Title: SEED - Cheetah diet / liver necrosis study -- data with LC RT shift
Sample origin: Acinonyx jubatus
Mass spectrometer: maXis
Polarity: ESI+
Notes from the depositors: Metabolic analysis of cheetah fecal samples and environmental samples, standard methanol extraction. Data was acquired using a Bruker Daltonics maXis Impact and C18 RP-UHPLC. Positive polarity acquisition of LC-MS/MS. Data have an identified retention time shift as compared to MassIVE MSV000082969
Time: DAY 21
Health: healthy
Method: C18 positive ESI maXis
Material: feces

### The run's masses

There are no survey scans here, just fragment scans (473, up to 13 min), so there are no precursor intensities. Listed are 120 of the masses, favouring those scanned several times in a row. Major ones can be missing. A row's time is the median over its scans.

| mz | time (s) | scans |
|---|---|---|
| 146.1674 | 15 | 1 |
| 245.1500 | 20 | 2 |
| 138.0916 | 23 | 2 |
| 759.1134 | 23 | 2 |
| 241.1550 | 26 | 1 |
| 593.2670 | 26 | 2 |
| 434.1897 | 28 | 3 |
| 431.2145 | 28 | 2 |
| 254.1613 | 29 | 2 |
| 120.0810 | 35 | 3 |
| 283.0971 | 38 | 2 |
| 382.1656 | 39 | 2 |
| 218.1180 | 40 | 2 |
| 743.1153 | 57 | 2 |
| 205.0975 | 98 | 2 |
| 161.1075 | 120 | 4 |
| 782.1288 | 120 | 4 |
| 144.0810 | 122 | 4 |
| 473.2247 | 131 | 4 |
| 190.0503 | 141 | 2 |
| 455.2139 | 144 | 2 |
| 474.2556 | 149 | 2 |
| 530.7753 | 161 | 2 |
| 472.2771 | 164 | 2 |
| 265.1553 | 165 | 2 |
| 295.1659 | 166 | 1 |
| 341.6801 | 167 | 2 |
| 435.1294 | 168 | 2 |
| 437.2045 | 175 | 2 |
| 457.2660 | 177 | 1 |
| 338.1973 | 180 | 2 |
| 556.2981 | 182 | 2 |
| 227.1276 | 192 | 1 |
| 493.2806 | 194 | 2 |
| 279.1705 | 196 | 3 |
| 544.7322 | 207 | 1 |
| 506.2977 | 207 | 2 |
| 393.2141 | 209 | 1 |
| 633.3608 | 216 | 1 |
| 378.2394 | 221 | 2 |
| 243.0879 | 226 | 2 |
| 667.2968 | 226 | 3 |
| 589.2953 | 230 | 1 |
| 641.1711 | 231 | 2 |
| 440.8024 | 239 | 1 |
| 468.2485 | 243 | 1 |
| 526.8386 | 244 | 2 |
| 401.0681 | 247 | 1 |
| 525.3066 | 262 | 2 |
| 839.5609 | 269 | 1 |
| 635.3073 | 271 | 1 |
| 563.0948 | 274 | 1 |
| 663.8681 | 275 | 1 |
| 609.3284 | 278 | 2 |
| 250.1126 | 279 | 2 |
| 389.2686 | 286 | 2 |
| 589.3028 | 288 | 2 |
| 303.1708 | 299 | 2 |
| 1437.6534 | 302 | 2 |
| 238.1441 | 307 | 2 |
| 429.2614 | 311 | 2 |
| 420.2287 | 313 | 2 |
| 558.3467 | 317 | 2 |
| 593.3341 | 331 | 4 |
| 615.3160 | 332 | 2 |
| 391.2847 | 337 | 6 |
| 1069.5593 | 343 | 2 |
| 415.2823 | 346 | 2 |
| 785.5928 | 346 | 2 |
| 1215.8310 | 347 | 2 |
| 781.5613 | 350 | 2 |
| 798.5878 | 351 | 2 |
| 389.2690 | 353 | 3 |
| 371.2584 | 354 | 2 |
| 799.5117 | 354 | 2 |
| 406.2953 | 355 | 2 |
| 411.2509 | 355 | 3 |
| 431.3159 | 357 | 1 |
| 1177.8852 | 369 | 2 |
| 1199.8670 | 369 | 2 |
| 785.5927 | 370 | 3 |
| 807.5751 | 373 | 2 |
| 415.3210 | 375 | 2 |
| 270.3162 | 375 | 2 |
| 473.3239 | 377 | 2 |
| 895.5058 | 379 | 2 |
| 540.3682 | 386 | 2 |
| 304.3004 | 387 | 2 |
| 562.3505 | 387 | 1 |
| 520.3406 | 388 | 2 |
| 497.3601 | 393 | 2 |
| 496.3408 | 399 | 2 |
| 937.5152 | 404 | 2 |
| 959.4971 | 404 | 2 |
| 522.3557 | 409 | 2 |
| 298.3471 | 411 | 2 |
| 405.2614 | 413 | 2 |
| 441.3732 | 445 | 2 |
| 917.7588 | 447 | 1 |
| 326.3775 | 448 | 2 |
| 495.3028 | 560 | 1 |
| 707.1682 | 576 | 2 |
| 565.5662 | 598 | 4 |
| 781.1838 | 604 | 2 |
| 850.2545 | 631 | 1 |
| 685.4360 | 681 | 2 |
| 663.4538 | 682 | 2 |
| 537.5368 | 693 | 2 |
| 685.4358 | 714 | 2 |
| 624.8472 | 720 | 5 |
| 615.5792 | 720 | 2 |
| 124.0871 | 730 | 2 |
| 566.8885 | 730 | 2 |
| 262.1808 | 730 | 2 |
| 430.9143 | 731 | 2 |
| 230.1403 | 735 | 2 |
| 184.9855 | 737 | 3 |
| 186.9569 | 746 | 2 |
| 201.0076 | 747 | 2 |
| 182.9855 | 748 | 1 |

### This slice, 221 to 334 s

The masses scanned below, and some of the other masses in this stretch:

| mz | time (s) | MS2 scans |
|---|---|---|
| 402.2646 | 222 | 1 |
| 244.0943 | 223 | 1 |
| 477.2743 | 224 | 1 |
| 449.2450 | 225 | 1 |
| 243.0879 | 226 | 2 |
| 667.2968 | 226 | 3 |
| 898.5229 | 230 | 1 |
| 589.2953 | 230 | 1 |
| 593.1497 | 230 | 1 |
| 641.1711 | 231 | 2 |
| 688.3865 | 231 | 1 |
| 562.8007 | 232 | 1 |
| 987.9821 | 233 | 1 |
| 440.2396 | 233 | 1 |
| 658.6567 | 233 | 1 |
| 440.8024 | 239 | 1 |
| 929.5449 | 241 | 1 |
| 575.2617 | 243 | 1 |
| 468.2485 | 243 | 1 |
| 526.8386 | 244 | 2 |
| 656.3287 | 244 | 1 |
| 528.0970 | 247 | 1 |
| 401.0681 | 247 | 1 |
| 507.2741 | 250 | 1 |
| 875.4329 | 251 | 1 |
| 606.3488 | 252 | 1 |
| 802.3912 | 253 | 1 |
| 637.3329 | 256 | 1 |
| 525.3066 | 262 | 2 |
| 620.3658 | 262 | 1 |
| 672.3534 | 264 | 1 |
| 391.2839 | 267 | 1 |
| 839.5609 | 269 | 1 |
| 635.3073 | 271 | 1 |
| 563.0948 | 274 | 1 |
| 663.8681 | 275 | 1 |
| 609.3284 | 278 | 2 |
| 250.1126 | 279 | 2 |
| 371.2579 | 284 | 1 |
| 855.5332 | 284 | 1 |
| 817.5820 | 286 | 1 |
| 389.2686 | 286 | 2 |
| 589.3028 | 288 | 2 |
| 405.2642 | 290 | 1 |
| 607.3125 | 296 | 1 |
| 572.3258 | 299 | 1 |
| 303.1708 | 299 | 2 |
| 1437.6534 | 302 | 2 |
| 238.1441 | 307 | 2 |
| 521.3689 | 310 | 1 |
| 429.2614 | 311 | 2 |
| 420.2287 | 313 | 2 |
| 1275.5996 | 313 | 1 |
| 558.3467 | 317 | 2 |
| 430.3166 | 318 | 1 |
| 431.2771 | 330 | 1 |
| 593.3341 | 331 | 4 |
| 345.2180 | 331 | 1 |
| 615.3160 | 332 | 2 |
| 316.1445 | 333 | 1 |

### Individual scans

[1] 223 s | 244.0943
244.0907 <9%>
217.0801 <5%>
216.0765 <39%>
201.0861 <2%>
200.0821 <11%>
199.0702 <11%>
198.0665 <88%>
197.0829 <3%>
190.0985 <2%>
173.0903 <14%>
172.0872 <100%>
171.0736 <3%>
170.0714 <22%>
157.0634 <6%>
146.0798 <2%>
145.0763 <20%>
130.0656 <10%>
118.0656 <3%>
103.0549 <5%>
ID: Low-mass fragments fit 172.0872 C10H10N3+, 170.0714 C10H8N3+, 130.0656 C9H8N+.

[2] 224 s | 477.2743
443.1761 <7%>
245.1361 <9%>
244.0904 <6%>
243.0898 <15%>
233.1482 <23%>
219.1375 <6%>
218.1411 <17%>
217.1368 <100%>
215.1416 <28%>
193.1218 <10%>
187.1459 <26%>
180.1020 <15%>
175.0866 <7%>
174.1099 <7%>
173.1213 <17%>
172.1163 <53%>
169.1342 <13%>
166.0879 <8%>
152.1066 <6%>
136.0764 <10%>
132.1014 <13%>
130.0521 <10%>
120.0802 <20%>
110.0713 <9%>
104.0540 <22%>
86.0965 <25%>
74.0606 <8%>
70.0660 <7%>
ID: [M+H]+ of C21H40N4O6S; a weak lead is CCC(C)C(NC(=O)C(N)CCSC)C(=O)NC(C(=O)NC(CC(C)C)C(=O)O)C(C)O or something close to it. Confidence 0.51.
Peak assignments: 245.1361: C16H21S+; 243.0898: C8H19O6S+; 219.1375: C14H19O2+; 217.1368: C10H21N2OS+; 215.1416: C13H17N3+•; 193.1218: C12H17O2+; 180.1020: C10H14NO2+; 175.0866: C10H11N2O+; 172.1163: C9H18NS+; 169.1342: C9H17N2O+; 152.1066: C9H14NO+; 136.0764: C8H10NO+; 132.1014: C6H14NO2+; 130.0521: C8H6N2+•; 120.0802: C8H10N+; 110.0713: C5H8N3+; 86.0965: C5H12N+; 74.0606: C3H8NO+; 70.0660: C4H8N+

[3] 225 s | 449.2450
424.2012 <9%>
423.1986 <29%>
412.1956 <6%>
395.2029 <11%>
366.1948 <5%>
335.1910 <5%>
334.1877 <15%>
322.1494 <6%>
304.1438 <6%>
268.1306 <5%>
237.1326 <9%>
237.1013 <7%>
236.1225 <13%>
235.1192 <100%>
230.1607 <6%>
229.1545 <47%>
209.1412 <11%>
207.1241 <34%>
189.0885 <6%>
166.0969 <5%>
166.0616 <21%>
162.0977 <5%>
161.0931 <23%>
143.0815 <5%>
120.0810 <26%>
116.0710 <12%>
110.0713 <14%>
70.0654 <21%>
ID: Probably not a sample metabolite as such: magnesium adduct ion, MgC17H37N4O8+. Confidence 0.81.

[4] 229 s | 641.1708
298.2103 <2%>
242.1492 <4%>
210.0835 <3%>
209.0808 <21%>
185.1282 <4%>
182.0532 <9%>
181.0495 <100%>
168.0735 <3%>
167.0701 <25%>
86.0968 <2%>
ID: Ion formula probably C28H33O17+. Confidence 0.67.
Peak assignments: 209.0808: C11H13O4+; 181.0495: C9H9O4+; 167.0701: C9H11O3+

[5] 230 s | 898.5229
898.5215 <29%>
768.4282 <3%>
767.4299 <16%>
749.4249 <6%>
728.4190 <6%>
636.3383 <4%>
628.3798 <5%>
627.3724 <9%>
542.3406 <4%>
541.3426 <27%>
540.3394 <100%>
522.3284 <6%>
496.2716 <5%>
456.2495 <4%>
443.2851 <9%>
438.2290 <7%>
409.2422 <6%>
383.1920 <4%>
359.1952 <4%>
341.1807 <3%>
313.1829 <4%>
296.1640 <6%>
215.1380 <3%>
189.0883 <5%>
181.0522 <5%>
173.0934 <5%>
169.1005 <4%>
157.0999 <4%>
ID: Ion formula probably C41H72N9O13+. Confidence 0.57.
Peak assignments: 898.5215: C41H72N9O13+ (precursor); 728.4190: C33H58N7O11+; 359.1952: C16H23N8O2+; 296.1640: C19H22NO2+; 189.0883: C8H9N6+

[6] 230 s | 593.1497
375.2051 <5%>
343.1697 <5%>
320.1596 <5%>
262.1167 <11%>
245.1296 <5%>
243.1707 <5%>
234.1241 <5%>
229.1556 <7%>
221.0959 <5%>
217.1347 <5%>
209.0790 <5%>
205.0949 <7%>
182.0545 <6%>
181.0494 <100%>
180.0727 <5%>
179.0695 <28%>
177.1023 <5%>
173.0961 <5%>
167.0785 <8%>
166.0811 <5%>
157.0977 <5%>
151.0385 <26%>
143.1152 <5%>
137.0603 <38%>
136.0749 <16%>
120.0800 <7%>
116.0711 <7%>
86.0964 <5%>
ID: Ion formula probably C27H29O15+. This scan alone may not settle the call. Confidence 0.82.
Peak assignments: 221.0959: C16H13O+; 181.0494: C9H9O4+; 179.0695: C10H11O3+; 173.0961: C12H13O+; 151.0385: C8H7O3+; 137.0603: C8H9O2+

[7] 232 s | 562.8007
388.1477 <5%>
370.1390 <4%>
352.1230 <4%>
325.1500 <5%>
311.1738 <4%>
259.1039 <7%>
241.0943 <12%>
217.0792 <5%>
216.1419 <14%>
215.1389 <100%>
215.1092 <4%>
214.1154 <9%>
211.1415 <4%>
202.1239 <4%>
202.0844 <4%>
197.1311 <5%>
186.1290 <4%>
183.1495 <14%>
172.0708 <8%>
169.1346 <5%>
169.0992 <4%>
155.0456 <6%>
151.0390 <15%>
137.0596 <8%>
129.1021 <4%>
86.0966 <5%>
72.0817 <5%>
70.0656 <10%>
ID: Low-mass fragments fit 155.0456 C6H7N2O3+, 70.0656 C4H8N+.

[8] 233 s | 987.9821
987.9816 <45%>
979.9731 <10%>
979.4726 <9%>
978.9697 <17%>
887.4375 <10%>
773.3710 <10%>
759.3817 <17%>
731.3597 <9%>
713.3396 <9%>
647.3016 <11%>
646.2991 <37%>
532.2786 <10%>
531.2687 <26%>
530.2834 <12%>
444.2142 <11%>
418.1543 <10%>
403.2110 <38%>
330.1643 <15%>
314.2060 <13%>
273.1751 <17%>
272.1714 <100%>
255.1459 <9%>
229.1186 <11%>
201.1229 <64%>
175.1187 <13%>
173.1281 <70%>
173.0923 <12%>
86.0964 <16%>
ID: Low-mass fragments fit 173.0923 C7H13N2O3+, 86.0964 C5H12N+. Often a marker: 86.0964 (leucine or isoleucine immonium); isomers are possible.

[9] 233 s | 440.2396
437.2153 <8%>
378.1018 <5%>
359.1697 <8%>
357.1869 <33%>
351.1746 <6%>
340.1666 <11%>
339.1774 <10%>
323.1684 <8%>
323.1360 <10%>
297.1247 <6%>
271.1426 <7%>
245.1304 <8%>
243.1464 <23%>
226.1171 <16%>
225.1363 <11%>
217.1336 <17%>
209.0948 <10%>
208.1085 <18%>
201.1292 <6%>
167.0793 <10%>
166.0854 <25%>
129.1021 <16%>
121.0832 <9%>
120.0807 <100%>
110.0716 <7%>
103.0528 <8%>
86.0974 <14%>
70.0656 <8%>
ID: Low-mass fragments fit 129.1021 C6H13N2O+, 120.0807 C8H10N+, 110.0716 C5H8N3+, 70.0656 C4H8N+. Often a marker: 120.0807 (phenylalanine immonium); isomers are possible.

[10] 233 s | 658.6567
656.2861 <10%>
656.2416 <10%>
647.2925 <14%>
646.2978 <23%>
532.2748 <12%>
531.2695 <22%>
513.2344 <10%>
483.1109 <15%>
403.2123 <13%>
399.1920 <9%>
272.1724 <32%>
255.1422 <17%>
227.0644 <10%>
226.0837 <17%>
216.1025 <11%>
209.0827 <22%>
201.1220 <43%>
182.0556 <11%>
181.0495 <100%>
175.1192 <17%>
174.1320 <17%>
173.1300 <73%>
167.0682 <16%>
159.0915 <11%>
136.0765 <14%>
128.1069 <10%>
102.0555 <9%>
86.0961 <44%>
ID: Low-mass fragments fit 159.0915 C10H11N2+, 136.0765 C8H10NO+, 102.0555 C4H8NO2+, 86.0961 C5H12N+. Often a marker: 86.0961 (leucine or isoleucine immonium); isomers are possible.

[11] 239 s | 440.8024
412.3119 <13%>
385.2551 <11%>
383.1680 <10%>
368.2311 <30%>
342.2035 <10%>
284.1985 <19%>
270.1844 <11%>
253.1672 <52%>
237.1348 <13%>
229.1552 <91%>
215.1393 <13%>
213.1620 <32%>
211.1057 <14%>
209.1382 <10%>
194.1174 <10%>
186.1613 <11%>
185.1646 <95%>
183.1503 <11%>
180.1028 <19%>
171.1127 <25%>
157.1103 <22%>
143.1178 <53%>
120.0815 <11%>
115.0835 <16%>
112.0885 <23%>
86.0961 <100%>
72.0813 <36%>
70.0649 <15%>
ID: Low-mass fragments fit 143.1178 C7H15N2O+, 120.0815 C8H10N+, 86.0961 C5H12N+, 72.0813 C4H10N+, 70.0649 C4H8N+. Often a marker: 86.0961 (leucine or isoleucine immonium); isomers are possible.

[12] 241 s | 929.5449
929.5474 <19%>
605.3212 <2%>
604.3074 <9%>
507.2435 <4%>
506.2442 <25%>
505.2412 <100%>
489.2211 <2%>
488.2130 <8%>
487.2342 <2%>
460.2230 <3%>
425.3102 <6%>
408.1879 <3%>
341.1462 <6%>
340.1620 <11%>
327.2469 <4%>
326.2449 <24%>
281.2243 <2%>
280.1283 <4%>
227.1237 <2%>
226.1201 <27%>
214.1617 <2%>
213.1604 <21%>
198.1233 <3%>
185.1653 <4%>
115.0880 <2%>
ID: Likely formula C45H72N10O11 ([M+H]+, ion C45H73N10O11+). Confidence 0.74.
Peak assignments: 929.5474: C45H73N10O11+ (precursor); 326.2449: C17H32N3O3+; 226.1201: C12H18O4+•; 213.1604: C11H21N2O2+

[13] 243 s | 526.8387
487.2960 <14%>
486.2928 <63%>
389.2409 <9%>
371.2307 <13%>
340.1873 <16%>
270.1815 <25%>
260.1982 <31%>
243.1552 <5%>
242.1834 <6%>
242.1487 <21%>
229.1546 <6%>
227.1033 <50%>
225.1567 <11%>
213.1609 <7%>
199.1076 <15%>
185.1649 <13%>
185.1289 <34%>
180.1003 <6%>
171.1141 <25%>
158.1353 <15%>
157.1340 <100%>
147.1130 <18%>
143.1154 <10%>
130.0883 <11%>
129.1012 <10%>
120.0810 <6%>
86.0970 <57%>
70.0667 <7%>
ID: Low-mass fragments fit 157.1340 C8H17N2O+, 147.1130 C6H15N2O2+, 120.0810 C8H10N+, 86.0970 C5H12N+. Often a marker: 86.0970 (leucine or isoleucine immonium); isomers are possible.

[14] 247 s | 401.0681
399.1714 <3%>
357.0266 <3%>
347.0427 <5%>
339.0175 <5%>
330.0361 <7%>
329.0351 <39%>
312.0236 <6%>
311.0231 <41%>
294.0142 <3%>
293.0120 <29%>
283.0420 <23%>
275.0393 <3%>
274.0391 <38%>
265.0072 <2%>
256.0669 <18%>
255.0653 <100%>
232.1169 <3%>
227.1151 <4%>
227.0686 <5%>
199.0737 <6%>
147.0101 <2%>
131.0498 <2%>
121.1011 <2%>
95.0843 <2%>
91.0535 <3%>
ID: Likely siloxane background ion. This scan alone may not settle the call. Confidence 0.93.

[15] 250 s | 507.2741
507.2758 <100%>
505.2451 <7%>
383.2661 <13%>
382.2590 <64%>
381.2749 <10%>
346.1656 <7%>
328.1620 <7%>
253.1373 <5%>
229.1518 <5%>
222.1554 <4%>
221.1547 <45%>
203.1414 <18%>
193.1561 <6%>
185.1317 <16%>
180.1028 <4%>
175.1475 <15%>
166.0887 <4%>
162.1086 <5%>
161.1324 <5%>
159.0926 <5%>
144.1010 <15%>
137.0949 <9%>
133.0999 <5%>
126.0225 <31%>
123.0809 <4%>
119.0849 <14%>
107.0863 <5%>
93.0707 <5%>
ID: Ion formula probably C23H43N2O8S+. Confidence 0.51.
Peak assignments: 507.2758: C23H43N2O8S+ (precursor); 383.2661: C18H39O8+; 382.2590: C21H36NO5+; 381.2749: C21H37N2O4+; 328.1620: C15H24N2O6+•; 253.1373: C13H21N2OS+; 221.1547: C14H21O2+; 185.1317: C14H17+; 180.1028: C10H14NO2+; 175.1475: C13H19+; 161.1324: C12H17+; 159.0926: C10H11N2+; 126.0225: C2H8NO3S+; 123.0809: C8H11O+; 119.0849: C9H11+; 107.0863: C8H11+; 93.0707: C7H9+

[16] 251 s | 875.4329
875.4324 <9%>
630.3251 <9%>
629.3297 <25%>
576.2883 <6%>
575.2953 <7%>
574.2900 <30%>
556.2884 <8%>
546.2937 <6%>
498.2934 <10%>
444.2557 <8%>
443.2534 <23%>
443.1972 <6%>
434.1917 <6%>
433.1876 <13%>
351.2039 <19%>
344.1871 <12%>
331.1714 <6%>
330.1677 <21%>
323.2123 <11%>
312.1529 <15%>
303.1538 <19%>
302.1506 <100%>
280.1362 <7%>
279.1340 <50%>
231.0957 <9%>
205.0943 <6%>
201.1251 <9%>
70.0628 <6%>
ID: Ion formula probably C41H63N8O11S+. Confidence 0.53.

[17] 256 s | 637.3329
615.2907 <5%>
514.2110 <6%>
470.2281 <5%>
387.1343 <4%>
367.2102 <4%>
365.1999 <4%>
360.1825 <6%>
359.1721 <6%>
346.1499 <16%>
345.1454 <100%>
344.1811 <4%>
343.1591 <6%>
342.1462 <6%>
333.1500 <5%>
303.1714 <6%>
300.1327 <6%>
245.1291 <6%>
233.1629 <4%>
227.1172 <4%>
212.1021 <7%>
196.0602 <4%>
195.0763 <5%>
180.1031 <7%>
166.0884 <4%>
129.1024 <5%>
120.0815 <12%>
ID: Low-mass fragments fit 129.1024 C6H13N2O+, 120.0815 C8H10N+.

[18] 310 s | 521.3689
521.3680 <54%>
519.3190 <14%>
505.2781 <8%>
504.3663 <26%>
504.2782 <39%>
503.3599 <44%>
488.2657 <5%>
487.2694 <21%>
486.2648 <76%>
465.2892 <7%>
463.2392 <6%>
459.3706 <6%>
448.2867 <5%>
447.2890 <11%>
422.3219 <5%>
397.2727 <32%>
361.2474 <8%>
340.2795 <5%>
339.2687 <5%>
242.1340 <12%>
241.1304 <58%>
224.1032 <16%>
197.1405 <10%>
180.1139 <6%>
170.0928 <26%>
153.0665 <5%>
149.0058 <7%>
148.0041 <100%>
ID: Likely formula C28H48N4O5 ([M+H]+, ion C28H49N4O5+).

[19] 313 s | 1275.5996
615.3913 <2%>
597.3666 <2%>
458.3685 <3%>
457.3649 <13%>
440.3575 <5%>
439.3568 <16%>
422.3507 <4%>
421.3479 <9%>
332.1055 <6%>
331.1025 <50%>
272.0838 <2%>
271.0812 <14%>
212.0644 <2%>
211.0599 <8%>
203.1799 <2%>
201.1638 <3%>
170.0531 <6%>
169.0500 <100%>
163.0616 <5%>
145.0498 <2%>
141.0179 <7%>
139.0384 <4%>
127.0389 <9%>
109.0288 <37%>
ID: [M+H]+ of C61H94O28; probably Soyasaponin Af, CC(=O)OCC1OC(OC2C(O)COC(OC3C(O)C(C)(C)CC4C5=CCC6C7(C)CCC(OC8OC(C(=O)O)C(O)C(O)C8OC8OC(CO)C(O)C(O)C8O)C(C)(CO)C7CCC6(C)C5(C)CCC43C)C2O)C(OC(C)=O)C(OC(C)=O)C1OC(C)=O or a near isomer. Confidence 0.78. Class: Organooxygen compounds.
Peak assignments: 439.3568: C30H47O2+; 421.3479: C30H45O+; 331.1025: C14H19O9+; 271.0812: C12H15O7+; 211.0599: C10H11O5+; 169.0500: C8H9O4+; 141.0179: C6H5O4+; 127.0389: C6H7O3+; 109.0288: C6H5O2+

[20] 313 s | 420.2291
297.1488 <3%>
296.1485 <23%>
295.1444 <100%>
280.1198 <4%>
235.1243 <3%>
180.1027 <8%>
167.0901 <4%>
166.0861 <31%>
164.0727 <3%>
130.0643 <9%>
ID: Ion formula probably C25H30N3O3+. Confidence 0.61.
Peak assignments: 295.1444: C18H19N2O2+; 180.1027: C10H14NO2+; 166.0861: C9H12NO2+; 130.0643: C9H8N+

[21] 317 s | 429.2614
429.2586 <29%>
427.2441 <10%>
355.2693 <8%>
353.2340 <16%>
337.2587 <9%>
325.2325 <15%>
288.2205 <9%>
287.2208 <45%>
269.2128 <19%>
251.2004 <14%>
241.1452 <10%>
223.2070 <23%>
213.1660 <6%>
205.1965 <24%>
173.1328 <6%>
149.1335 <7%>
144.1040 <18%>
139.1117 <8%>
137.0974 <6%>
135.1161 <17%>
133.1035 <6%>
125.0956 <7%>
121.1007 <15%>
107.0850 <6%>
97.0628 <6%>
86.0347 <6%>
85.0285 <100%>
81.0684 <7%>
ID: Ion formula probably C24H38NaO5+. This scan alone may not settle the call. Confidence 0.86.
Peak assignments: 429.2586: C24H38NaO5+ (precursor); 353.2340: C20H33O5+ loss of C4H5Na; 287.2208: C16H31O4+; 251.2004: C16H27O2+; 173.1328: C13H17+; 149.1335: C11H17+; 139.1117: C9H15O+; 135.1161: C10H15+; 125.0956: C8H13O+; 121.1007: C9H13+; 107.0850: C8H11+; 97.0628: C4H10NaO+; 85.0285: C4H5O2+

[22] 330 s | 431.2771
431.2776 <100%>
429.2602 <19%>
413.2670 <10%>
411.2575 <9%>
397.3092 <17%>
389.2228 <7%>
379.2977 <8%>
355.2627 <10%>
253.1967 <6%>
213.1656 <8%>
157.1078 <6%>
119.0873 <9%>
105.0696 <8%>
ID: Ion formula C24H40NaO5+; adduct and structure open.

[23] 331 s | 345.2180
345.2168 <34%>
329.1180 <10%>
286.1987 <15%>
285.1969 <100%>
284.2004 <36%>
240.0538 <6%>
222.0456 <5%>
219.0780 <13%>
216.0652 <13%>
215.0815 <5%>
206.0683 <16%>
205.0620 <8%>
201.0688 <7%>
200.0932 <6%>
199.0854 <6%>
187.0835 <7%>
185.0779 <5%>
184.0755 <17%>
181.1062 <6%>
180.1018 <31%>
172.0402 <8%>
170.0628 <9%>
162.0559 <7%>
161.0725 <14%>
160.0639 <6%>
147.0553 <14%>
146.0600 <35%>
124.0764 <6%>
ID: Likely formula C20H28N2O3 ([M+H]+, ion C20H29N2O3+). This scan alone may not settle the call. Confidence 0.79.
Peak assignments: 345.2168: C20H29N2O3+ (precursor); 285.1969: C18H25N2O+ loss of C2H4O2; 284.2004: C19H26NO+ loss of CH3NO2; 216.0652: C12H10NO3+; 215.0815: C12H11N2O2+; 206.0683: C10H10N2O3+•; 205.0620: C10H9N2O3+; 184.0755: C12H10NO+; 180.1018: C10H14NO2+; 172.0402: C10H6NO2+; 162.0559: C9H8NO2+; 147.0553: C8H7N2O+; 146.0600: C9H8NO+; 124.0764: C7H10NO+

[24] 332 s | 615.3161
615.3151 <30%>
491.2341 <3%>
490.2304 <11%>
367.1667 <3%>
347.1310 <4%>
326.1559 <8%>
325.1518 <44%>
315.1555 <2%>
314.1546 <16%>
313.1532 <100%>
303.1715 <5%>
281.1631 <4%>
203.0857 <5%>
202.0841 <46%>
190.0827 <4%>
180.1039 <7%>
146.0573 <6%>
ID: [M+Na]+ of C33H44N4O6, probably Urobilinogen, CCC1=C(C)C(Cc2[nH]c(Cc3[nH]c(CC4NC(=O)C(C)=C4CC)c(C)c3CCC(=O)O)c(CCC(=O)O)c2C)NC1=O. Confidence 0.72. Class: Tetrapyrroles and derivatives.
Peak assignments: 615.3151: C33H44N4NaO6+ (precursor); 490.2304: C26H33N3NaO5+; 313.1532: C16H22N2NaO3+; 281.1631: C16H22N2NaO+; 202.0841: C10H13NNaO2+; 146.0573: C7H9NNaO+
Ranked candidates for C33H44N4O6 [M+Na]+: Urobilinogen, CCC1=C(C)C(Cc2[nH]c(Cc3[nH]c(CC4NC(=O)C(C)=C4CC)c(C)c3CCC(=O)O)c(CCC(=O)O)c2C)NC1=O 72%; CCC1=C(C)C(Cc2[nH]c(Cc3[nH]c(CC4NC(=O)C(CC)=C4C)c(C)c3CCC(=O)O)c(CCC(=O)O)c2C)NC1=O 8%; something else 20%

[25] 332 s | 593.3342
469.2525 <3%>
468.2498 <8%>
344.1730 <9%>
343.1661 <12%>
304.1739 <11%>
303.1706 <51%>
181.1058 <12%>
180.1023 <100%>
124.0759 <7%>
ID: Comes out with scan 24, and together they fit one molecule, C33H44N4O6, as [M+Na]+ there and [M+H]+ here. Tentatively Urobilinogen, CCC1=C(C)C(Cc2[nH]c(Cc3[nH]c(CC4NC(=O)C(C)=C4CC)c(C)c3CCC(=O)O)c(CCC(=O)O)c2C)NC1=O (C33H44N4O6, [M+H]+). Confidence 0.65. Class: Tetrapyrroles and derivatives.
Peak assignments: 468.2498: C26H34N3O5+; 343.1661: C19H23N2O4+; 303.1706: C17H23N2O3+; 180.1023: C10H14NO2+; 124.0759: C7H10NO+
Ranked candidates for C33H44N4O6 [M+H]+: Urobilinogen, CCC1=C(C)C(Cc2[nH]c(Cc3[nH]c(CC4NC(=O)C(C)=C4CC)c(C)c3CCC(=O)O)c(CCC(=O)O)c2C)NC1=O 65%; CCC1=C(C)C(Cc2[nH]c(Cc3[nH]c(CC4NC(=O)C(CC)=C4C)c(C)c3CCC(=O)O)c(CCC(=O)O)c2C)NC1=O 6%; something else 29%

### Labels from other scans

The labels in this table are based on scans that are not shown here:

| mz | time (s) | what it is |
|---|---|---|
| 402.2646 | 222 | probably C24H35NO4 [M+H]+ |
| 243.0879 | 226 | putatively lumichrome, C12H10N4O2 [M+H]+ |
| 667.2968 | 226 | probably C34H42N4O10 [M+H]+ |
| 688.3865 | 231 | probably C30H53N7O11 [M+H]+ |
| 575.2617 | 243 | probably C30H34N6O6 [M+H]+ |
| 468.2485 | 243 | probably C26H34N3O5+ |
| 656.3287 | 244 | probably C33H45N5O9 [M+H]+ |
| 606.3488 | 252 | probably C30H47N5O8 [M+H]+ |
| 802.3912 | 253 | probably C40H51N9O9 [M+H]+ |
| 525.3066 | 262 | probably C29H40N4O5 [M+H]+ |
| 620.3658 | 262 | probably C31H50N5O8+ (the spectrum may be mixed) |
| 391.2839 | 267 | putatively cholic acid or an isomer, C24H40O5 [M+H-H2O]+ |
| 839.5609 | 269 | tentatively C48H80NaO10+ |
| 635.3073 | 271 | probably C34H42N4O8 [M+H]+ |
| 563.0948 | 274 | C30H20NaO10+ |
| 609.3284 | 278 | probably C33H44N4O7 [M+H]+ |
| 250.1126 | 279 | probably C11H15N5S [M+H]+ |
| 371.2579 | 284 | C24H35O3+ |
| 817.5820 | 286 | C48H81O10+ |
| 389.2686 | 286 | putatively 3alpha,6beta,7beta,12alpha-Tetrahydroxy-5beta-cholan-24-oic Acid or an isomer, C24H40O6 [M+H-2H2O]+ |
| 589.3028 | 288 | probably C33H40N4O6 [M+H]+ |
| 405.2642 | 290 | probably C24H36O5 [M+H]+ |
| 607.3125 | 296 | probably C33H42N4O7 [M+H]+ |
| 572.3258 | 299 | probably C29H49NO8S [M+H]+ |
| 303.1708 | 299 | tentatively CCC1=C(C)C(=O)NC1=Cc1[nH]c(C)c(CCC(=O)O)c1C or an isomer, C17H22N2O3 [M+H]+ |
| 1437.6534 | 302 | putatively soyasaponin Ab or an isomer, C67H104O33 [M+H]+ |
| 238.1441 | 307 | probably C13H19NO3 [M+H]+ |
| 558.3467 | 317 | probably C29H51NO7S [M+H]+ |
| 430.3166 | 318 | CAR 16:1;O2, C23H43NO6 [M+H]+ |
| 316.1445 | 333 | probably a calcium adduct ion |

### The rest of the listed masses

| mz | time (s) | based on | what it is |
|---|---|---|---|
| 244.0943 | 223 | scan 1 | not assigned |
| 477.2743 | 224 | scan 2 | tentatively CCC(C)C(NC(=O)C(N)CCSC)C(=O)NC(C(=O)NC(CC(C)C)C(=O)O)C(C)O or an isomer, C21H40N4O6S [M+H]+ |
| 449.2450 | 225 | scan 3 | probably a magnesium adduct ion |
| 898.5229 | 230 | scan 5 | tentatively C41H72N9O13+ |
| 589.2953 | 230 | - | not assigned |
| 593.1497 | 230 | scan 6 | tentatively C27H29O15+ |
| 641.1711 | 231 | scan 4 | tentatively C28H33O17+ |
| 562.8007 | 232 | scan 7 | not assigned |
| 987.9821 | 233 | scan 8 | not assigned |
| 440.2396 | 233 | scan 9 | not assigned |
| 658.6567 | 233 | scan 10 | not assigned |
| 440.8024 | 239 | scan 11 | not assigned |
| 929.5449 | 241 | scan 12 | probably C45H72N10O11 [M+H]+ |
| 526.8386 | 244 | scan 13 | not assigned |
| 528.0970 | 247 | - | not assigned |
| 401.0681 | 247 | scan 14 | probably a siloxane background ion |
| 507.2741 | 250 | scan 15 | tentatively C23H43N2O8S+ |
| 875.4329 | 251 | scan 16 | tentatively C41H63N8O11S+ |
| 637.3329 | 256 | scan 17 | not assigned |
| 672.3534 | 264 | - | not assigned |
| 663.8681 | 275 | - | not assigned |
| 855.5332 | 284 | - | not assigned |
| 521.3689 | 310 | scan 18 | probably C28H48N4O5 [M+H]+ |
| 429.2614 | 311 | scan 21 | tentatively C24H38NaO5+ |
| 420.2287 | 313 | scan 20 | tentatively C25H30N3O3+ |
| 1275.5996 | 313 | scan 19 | likely Soyasaponin Af or an isomer, C61H94O28 [M+H]+ |
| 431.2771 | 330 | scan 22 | probably C24H40NaO5+ |
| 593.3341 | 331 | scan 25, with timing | probably [M+H]+ of the molecule that gives 615.3160 (likely Urobilinogen) |
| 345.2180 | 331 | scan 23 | probably C20H28N2O3 [M+H]+ |
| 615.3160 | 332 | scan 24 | likely Urobilinogen, C33H44N4O6 [M+Na]+ |

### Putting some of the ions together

- At 332 s, 2 masses probably come from one molecule, likely Urobilinogen (C33H44N4O6): 615.3160 [M+Na]+ and 593.3341 [M+H]+.